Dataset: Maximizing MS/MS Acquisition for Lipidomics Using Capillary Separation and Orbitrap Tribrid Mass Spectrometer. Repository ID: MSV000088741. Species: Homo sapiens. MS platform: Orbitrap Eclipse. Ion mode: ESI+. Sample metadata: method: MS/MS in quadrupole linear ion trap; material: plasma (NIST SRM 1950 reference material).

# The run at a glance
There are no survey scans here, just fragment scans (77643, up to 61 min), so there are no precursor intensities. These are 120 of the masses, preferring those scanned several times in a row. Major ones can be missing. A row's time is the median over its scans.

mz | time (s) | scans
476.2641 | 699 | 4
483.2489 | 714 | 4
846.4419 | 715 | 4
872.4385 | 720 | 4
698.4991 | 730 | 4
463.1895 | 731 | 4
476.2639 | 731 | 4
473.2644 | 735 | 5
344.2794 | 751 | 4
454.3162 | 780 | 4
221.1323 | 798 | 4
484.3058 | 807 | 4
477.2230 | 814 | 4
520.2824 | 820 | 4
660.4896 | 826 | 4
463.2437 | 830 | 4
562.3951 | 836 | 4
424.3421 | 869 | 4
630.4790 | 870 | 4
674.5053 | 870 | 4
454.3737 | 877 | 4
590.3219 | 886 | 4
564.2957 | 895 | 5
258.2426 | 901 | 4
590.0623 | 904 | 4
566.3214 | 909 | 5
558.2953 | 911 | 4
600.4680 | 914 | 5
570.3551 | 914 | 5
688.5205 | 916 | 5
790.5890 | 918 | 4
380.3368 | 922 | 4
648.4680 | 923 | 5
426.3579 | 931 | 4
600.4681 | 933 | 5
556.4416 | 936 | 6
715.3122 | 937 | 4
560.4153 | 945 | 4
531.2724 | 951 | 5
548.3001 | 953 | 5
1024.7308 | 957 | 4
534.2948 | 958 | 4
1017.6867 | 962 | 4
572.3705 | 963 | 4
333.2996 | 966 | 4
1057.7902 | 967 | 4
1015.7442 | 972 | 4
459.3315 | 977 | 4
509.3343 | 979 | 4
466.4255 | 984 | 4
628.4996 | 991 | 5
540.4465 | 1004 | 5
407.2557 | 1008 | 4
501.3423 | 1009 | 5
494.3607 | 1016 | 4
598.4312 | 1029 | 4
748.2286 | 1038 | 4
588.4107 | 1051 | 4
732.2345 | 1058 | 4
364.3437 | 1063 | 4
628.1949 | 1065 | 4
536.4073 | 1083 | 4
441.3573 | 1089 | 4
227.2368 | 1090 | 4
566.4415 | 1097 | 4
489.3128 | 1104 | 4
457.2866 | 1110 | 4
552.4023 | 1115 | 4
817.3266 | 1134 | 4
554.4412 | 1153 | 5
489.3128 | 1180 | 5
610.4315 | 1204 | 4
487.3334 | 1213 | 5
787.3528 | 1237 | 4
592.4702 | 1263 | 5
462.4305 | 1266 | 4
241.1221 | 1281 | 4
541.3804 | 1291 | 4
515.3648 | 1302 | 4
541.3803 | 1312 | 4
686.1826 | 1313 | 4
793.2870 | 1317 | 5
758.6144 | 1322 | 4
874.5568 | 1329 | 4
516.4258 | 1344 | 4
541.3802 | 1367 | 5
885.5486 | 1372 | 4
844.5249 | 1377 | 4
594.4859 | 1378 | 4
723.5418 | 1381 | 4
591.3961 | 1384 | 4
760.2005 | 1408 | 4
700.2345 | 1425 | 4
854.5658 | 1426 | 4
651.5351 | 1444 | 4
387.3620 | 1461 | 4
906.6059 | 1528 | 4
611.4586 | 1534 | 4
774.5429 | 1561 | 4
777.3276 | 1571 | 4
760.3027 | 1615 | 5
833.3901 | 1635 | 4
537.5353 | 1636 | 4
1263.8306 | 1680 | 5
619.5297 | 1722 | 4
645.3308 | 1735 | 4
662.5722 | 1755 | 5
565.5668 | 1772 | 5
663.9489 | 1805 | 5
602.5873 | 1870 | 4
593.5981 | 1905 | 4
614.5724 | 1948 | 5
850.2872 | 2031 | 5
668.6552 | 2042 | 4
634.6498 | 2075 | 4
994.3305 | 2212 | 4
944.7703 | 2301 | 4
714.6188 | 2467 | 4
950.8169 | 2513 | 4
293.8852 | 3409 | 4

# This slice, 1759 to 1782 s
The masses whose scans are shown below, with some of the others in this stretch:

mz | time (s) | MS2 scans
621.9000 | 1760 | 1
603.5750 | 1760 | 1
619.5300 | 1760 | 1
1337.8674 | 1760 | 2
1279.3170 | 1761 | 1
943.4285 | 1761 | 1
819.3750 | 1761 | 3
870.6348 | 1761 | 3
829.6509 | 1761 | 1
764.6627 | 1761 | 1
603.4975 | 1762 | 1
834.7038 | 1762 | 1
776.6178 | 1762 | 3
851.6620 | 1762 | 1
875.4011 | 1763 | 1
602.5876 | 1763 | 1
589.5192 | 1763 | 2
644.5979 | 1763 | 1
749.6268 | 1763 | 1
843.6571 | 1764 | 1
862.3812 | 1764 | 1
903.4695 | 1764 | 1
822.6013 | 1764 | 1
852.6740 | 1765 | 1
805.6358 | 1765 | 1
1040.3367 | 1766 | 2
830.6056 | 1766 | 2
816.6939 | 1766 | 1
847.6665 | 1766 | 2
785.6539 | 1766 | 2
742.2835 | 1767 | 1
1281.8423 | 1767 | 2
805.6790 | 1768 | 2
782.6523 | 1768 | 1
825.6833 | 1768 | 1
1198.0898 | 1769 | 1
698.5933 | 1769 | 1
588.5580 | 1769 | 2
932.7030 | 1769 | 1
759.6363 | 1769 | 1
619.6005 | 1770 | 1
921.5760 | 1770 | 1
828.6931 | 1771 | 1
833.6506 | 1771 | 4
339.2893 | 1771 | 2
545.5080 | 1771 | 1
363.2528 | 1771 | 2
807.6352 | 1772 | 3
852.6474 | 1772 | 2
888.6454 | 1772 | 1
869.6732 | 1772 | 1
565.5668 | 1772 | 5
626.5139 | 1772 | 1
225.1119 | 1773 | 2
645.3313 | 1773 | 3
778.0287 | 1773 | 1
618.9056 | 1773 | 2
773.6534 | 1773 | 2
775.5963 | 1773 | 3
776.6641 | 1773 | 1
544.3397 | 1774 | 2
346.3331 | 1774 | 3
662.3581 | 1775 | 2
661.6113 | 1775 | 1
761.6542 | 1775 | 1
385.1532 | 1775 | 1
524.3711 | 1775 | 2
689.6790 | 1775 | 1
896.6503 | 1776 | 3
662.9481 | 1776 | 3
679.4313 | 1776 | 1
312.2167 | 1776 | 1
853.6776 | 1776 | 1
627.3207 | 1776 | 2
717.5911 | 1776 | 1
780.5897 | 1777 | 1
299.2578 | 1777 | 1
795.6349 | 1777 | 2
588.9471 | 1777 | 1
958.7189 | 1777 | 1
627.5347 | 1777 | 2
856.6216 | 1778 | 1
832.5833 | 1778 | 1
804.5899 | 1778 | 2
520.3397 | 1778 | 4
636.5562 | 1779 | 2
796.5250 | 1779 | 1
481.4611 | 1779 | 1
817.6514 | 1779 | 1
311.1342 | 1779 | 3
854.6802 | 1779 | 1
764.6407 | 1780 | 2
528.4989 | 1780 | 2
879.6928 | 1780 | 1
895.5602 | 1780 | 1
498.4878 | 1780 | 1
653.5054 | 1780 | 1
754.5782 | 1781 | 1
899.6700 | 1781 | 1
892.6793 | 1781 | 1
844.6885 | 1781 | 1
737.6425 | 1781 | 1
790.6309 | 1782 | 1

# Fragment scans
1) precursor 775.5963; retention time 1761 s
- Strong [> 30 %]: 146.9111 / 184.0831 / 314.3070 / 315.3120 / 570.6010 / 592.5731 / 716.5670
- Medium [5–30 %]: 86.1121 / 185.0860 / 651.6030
Best ion formula, uncertain: C42H84N2O8P+. Confidence 0.66. Likely class: Glycerophospholipids.
Assigned peaks: 651.6030 = C40H79N2O4+ loss of C2H5O4P; 184.0831 = C8H12N2O3+•

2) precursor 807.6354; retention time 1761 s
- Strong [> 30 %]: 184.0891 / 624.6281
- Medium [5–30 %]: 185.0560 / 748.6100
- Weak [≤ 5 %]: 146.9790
Ion C45H89N2NaO6P+, likely [M+Na]+ of C45H89N2O6P; structure open. A better scan would help confirm this. Confidence 0.72.
Assigned peaks: 624.6281 = C40H82NO3+ loss of C5H7NNaO3P

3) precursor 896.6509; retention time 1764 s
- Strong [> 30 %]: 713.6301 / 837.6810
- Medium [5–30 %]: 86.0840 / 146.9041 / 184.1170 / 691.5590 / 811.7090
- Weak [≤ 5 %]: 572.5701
Best ion formula, uncertain: C52H92NNaO7P+. A better scan would help confirm this.

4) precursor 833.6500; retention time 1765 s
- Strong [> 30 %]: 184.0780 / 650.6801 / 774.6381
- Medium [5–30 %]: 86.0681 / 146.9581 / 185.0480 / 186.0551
Ion formula C47H91N2NaO6P+; adduct and structure open. Confidence 0.91. Likely class: Sphingolipids. A better scan would help confirm this.
Assigned peaks: 650.6801 = C43H88NO2+ loss of C4H3NNaO4P; 186.0551 = C11H8NO2+; 146.9581 = C2N2O4P+

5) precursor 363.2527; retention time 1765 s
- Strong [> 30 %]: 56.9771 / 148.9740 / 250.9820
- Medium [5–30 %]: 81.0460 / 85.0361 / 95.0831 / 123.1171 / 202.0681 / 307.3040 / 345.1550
Best ion formula, uncertain: C22H35O4+. Some main peaks are unassigned, so the spectrum may be mixed.

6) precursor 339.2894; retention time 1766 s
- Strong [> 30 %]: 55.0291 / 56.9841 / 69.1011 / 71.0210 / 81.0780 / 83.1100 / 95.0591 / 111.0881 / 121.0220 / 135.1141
No confident match or formula.

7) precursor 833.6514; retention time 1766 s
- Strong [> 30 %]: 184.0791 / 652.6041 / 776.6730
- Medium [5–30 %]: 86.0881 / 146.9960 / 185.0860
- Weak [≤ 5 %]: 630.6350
Ion formula C47H91N2NaO6P+; adduct and structure open. A better scan would help confirm this.

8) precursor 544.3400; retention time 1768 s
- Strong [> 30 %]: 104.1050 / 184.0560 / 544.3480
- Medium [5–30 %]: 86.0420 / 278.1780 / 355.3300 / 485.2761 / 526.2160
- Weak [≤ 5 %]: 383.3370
Best ion formula, uncertain: C26H52NNaO7P+. Another ion of the same compound would help confirm this.

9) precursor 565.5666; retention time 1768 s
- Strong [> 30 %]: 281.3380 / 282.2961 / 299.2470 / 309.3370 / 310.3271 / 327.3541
Ion formula C36H73N2O2+; adduct and structure open. A better scan would help confirm this. Some main peaks are unassigned, so the spectrum may be mixed.

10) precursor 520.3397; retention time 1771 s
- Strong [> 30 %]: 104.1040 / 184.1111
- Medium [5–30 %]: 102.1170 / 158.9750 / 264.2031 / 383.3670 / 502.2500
Probably LPC 18:2, C26H50NO7P, as [M+H]+. Confidence 0.74.
Assigned peaks: 184.1111 = C13H14N+

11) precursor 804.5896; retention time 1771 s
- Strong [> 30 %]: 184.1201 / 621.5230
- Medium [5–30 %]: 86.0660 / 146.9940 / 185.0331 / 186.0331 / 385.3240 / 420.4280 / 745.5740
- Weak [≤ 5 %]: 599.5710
Ion formula C47H83NO7P+; adduct and structure open. A better scan would help confirm this.

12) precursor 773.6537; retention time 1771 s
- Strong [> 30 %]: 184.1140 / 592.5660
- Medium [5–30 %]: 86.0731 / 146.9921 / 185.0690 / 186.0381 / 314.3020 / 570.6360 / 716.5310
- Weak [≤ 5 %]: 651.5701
Best ion formula, uncertain: C44H90N2O6P+. A better scan would help confirm this.

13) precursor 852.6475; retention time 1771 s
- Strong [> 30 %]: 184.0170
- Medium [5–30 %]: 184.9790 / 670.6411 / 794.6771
Best ion formula, uncertain: C49H91NO8P+.

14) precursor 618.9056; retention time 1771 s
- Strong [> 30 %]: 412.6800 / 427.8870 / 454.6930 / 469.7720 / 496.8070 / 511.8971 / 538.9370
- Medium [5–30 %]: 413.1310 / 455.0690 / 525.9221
Reads as inorganic or metal-containing ion. Confidence 0.65.

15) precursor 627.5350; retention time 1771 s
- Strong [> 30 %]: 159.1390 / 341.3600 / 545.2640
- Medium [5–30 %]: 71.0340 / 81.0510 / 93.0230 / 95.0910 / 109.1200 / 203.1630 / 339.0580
Unknown.

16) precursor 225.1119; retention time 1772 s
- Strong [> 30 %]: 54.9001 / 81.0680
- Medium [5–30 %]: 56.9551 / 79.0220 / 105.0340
Ion formula C12H17O4+; adduct and structure open. A better scan would help confirm this. Some main peaks are unassigned, so the spectrum may be mixed.

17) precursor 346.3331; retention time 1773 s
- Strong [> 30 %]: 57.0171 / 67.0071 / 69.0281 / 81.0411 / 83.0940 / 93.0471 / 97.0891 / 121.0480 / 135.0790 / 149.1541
No annotation.

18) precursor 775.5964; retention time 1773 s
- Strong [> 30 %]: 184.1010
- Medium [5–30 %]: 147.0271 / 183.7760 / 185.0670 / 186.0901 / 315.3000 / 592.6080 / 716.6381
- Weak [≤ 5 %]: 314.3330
A weak lead: PC 34:2, C42H80NO8P, [M+NH4]+. Confidence 0.67.
Assigned peaks: 315.3000 = C18H39N2O2+; 186.0901 = C12H12NO+; 185.0670 = C4H14N2O4P+

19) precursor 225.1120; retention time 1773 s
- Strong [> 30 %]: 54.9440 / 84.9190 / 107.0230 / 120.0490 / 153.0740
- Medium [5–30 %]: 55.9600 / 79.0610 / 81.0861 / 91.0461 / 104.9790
Ion formula C12H17O4+; adduct and structure open. A better scan would help confirm this. Some main peaks are unassigned, so the spectrum may be mixed.

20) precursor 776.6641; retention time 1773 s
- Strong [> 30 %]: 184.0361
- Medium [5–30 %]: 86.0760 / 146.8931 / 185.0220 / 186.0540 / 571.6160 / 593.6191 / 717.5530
Best ion formula, uncertain: C43H91N3O6P+. Confidence 0.53.
Assigned peaks: 571.6160 = C41H79+; 186.0540 = C11H8NO2+; 184.0361 = C4H11NO5P+

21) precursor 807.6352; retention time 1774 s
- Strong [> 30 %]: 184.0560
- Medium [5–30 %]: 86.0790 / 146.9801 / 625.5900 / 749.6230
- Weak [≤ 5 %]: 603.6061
Best ion formula, uncertain: C45H89N2NaO6P+. A better scan would help confirm this. Some main peaks are unassigned, so the spectrum may be mixed.

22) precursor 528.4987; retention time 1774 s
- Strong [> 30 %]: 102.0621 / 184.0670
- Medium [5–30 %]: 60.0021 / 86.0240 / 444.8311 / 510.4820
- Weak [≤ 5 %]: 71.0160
Best ion formula, uncertain: C32H66NO4+. Some main peaks are unassigned, so the spectrum may be mixed.

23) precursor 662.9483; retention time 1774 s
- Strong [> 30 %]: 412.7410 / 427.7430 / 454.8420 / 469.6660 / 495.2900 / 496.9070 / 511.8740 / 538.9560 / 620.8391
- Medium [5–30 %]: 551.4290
Reads as inorganic or metal-containing ion. Confidence 0.65.

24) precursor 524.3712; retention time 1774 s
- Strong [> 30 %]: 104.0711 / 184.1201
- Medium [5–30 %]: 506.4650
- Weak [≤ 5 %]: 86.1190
Ion formula C26H55NO7P+; adduct and structure open. A better scan would help confirm this.

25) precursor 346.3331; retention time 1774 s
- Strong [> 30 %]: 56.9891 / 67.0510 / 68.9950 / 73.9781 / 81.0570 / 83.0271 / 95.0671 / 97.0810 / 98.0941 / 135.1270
Not annotated.

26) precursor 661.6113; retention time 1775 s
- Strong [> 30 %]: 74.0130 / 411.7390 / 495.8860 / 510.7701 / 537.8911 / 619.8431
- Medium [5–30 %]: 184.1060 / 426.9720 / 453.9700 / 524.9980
Reads as inorganic or metal-containing ion. Confidence 0.65.

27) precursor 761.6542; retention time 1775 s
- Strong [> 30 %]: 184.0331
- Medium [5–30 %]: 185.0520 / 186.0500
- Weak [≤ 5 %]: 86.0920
Best ion formula, uncertain: C43H90N2O6P+. A better scan would help confirm this. Some main peaks are unassigned, so the spectrum may be mixed.

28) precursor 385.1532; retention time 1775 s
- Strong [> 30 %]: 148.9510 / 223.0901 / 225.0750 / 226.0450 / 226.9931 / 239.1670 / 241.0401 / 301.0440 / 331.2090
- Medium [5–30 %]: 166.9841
Unassigned.

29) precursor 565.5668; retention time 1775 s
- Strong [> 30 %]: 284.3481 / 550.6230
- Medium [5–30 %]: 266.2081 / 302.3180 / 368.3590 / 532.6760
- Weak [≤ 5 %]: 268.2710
Ion formula C36H73N2O2+; adduct and structure open. A better scan would help confirm this. Some main peaks are unassigned, so the spectrum may be mixed.

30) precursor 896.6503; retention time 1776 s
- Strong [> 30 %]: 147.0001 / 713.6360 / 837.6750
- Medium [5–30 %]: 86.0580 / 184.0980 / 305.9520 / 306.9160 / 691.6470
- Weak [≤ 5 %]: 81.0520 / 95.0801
Best ion formula, uncertain: C52H92NNaO7P+. A better scan would help confirm this.

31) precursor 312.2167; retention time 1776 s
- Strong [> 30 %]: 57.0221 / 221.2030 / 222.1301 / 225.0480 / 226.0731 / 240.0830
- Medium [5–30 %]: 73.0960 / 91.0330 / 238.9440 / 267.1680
Best ion formula, uncertain: C17H30NO4+. Some main peaks are unassigned, so the spectrum may be mixed.

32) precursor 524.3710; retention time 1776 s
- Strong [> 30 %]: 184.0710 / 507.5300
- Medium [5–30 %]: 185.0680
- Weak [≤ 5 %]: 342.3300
Ion formula C26H55NO7P+; adduct and structure open.

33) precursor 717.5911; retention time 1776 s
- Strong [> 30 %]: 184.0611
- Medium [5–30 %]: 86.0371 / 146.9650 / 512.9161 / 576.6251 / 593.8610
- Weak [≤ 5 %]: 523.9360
Best ion formula, uncertain: C40H82N2O6P+. Confidence 0.65.

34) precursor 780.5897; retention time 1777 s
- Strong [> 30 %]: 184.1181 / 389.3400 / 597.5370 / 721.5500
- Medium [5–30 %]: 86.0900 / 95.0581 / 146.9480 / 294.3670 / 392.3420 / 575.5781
Best ion formula, uncertain: C45H83NO7P+. Confidence 0.78. Likely class: Glycerophospholipids.
Assigned peaks: 721.5500 = C43H78O6P+ loss of C2H5NO; 389.3400 = C26H45O2+; 146.9480 = C3O5P+

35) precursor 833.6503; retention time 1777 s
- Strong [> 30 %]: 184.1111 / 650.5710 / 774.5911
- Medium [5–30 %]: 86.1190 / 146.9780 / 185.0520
Ion formula C47H91N2NaO6P+; adduct and structure open. A better scan would help confirm this.

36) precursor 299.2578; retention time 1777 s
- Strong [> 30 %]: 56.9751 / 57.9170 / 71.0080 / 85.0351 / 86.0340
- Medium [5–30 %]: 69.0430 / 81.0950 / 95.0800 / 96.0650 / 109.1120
Not annotated.

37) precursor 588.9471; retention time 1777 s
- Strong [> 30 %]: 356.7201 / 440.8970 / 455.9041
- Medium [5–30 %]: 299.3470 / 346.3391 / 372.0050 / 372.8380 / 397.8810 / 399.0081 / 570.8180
Reads as inorganic or metal-containing ion. Confidence 0.65.

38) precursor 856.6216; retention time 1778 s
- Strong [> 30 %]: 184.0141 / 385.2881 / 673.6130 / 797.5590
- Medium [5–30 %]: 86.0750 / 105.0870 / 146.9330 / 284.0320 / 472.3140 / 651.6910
A weak lead: PE 46:7, C51H88NO8P, [M+H-H2O]+. Confidence 0.57.
Assigned peaks: 385.2881 = C29H37+; 284.0320 = C11H11NO6P+

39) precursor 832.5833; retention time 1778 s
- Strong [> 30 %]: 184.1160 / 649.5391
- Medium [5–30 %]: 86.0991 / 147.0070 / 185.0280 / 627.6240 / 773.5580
Best ion formula, uncertain: C48H83NO8P+. A better scan would help confirm this. Some main peaks are unassigned, so the spectrum may be mixed.

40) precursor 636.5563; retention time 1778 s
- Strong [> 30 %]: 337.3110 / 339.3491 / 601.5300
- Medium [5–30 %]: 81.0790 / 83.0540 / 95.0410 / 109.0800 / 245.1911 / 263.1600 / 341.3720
Best ion formula, uncertain: C39H74NO5+. A better scan would help confirm this.

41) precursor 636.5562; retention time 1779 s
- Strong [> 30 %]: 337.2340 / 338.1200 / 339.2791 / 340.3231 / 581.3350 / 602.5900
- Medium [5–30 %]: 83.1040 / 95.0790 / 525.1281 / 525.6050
Best ion formula, uncertain: C39H74NO5+. A better scan would help confirm this.

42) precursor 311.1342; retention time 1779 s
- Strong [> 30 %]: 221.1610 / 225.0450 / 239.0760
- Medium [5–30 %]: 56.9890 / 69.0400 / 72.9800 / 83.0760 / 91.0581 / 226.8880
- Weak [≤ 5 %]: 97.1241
Reads as siloxane background ion. A better scan would help confirm this. Confidence 0.93.

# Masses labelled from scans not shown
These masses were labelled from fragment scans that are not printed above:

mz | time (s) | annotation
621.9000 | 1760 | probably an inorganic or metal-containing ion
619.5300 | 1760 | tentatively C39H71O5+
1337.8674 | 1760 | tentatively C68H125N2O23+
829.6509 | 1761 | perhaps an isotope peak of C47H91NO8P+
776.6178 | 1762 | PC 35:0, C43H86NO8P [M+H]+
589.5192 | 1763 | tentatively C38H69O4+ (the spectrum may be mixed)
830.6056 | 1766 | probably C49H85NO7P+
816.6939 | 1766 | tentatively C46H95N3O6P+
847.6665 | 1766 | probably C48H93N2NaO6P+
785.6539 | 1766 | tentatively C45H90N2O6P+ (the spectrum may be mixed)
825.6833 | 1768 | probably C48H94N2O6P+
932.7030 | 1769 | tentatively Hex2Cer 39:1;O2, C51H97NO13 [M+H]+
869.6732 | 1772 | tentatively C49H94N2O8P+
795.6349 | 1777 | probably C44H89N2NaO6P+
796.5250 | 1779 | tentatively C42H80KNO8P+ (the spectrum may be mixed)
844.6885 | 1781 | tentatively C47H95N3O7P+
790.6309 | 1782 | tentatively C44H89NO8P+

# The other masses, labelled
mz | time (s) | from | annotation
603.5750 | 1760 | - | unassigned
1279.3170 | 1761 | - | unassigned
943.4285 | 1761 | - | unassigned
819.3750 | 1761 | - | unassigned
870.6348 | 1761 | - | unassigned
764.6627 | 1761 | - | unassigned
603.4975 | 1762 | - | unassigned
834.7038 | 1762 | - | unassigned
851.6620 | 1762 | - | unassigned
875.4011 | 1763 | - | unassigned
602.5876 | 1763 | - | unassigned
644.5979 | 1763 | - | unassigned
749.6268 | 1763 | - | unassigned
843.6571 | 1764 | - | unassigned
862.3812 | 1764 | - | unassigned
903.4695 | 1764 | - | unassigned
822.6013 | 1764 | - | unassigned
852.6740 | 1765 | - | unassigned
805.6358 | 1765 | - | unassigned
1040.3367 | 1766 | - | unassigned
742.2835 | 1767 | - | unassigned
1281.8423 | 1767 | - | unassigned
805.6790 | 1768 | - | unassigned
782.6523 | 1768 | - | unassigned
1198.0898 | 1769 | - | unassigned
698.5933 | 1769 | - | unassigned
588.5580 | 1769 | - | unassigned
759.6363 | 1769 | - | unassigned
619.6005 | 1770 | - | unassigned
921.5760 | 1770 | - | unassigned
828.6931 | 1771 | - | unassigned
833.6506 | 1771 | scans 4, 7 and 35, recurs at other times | probably C47H91N2NaO6P+ (perhaps background, or a peak's tail)
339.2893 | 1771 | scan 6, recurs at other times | unassigned (perhaps background, or a peak's tail)
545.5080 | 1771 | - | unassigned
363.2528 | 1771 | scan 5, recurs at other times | tentatively C22H35O4+ (the spectrum may be mixed) (perhaps background, or a peak's tail)
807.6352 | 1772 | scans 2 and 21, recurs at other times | probably C45H89N2O6P [M+Na]+ (perhaps background, or a peak's tail)
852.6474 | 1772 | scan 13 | tentatively C49H91NO8P+
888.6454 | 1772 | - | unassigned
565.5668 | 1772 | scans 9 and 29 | probably C36H73N2O2+ (the spectrum may be mixed)
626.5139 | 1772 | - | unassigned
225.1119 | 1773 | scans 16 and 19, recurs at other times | probably C12H17O4+ (the spectrum may be mixed) (perhaps background, or a peak's tail)
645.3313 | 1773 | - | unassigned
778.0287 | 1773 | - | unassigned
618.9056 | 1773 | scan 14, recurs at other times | probably an inorganic or metal-containing ion (perhaps background, or a peak's tail)
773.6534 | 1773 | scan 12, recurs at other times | tentatively C44H90N2O6P+ (perhaps background, or a peak's tail)
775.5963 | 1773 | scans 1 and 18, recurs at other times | tentatively PC 34:2, C42H80NO8P [M+NH4]+ (perhaps background, or a peak's tail)
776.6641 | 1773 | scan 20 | tentatively C43H91N3O6P+
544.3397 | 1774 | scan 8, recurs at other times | tentatively C26H52NNaO7P+ (perhaps background, or a peak's tail)
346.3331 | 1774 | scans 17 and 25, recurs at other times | unassigned (perhaps background, or a peak's tail)
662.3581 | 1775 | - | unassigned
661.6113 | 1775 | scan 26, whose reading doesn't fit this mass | unassigned
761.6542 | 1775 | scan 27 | tentatively C43H90N2O6P+ (the spectrum may be mixed)
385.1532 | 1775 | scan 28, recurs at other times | unassigned (perhaps background, or a peak's tail)
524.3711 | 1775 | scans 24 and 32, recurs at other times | probably C26H55NO7P+ (perhaps background, or a peak's tail)
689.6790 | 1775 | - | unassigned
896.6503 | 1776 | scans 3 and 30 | tentatively C52H92NNaO7P+
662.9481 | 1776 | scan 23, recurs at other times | probably an inorganic or metal-containing ion (perhaps background, or a peak's tail)
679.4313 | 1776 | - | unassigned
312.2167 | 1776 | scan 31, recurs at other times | tentatively C17H30NO4+ (the spectrum may be mixed) (perhaps background, or a peak's tail)
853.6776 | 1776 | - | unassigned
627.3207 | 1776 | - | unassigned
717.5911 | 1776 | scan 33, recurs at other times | tentatively C40H82N2O6P+ (perhaps background, or a peak's tail)
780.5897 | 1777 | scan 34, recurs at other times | tentatively C45H83NO7P+ (perhaps background, or a peak's tail)
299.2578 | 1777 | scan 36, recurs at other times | unassigned (perhaps background, or a peak's tail)
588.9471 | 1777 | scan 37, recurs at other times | probably an inorganic or metal-containing ion (perhaps background, or a peak's tail)
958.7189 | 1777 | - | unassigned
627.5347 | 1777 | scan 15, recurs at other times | unassigned (perhaps background, or a peak's tail)
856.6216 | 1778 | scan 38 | tentatively PE 46:7, C51H88NO8P [M+H-H2O]+
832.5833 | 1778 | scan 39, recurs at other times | tentatively C48H83NO8P+ (the spectrum may be mixed) (perhaps background, or a peak's tail)
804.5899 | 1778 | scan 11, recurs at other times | probably C47H83NO7P+ (perhaps background, or a peak's tail)
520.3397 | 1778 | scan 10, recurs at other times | likely LPC 18:2, C26H50NO7P [M+H]+ (perhaps background, or a peak's tail)
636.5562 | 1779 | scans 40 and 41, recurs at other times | tentatively C39H74NO5+ (perhaps background, or a peak's tail)
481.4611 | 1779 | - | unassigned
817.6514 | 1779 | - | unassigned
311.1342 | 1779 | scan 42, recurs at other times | probably a siloxane background ion (perhaps background, or a peak's tail)
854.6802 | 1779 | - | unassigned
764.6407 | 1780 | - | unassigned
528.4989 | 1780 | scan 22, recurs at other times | tentatively C32H66NO4+ (the spectrum may be mixed) (perhaps background, or a peak's tail)
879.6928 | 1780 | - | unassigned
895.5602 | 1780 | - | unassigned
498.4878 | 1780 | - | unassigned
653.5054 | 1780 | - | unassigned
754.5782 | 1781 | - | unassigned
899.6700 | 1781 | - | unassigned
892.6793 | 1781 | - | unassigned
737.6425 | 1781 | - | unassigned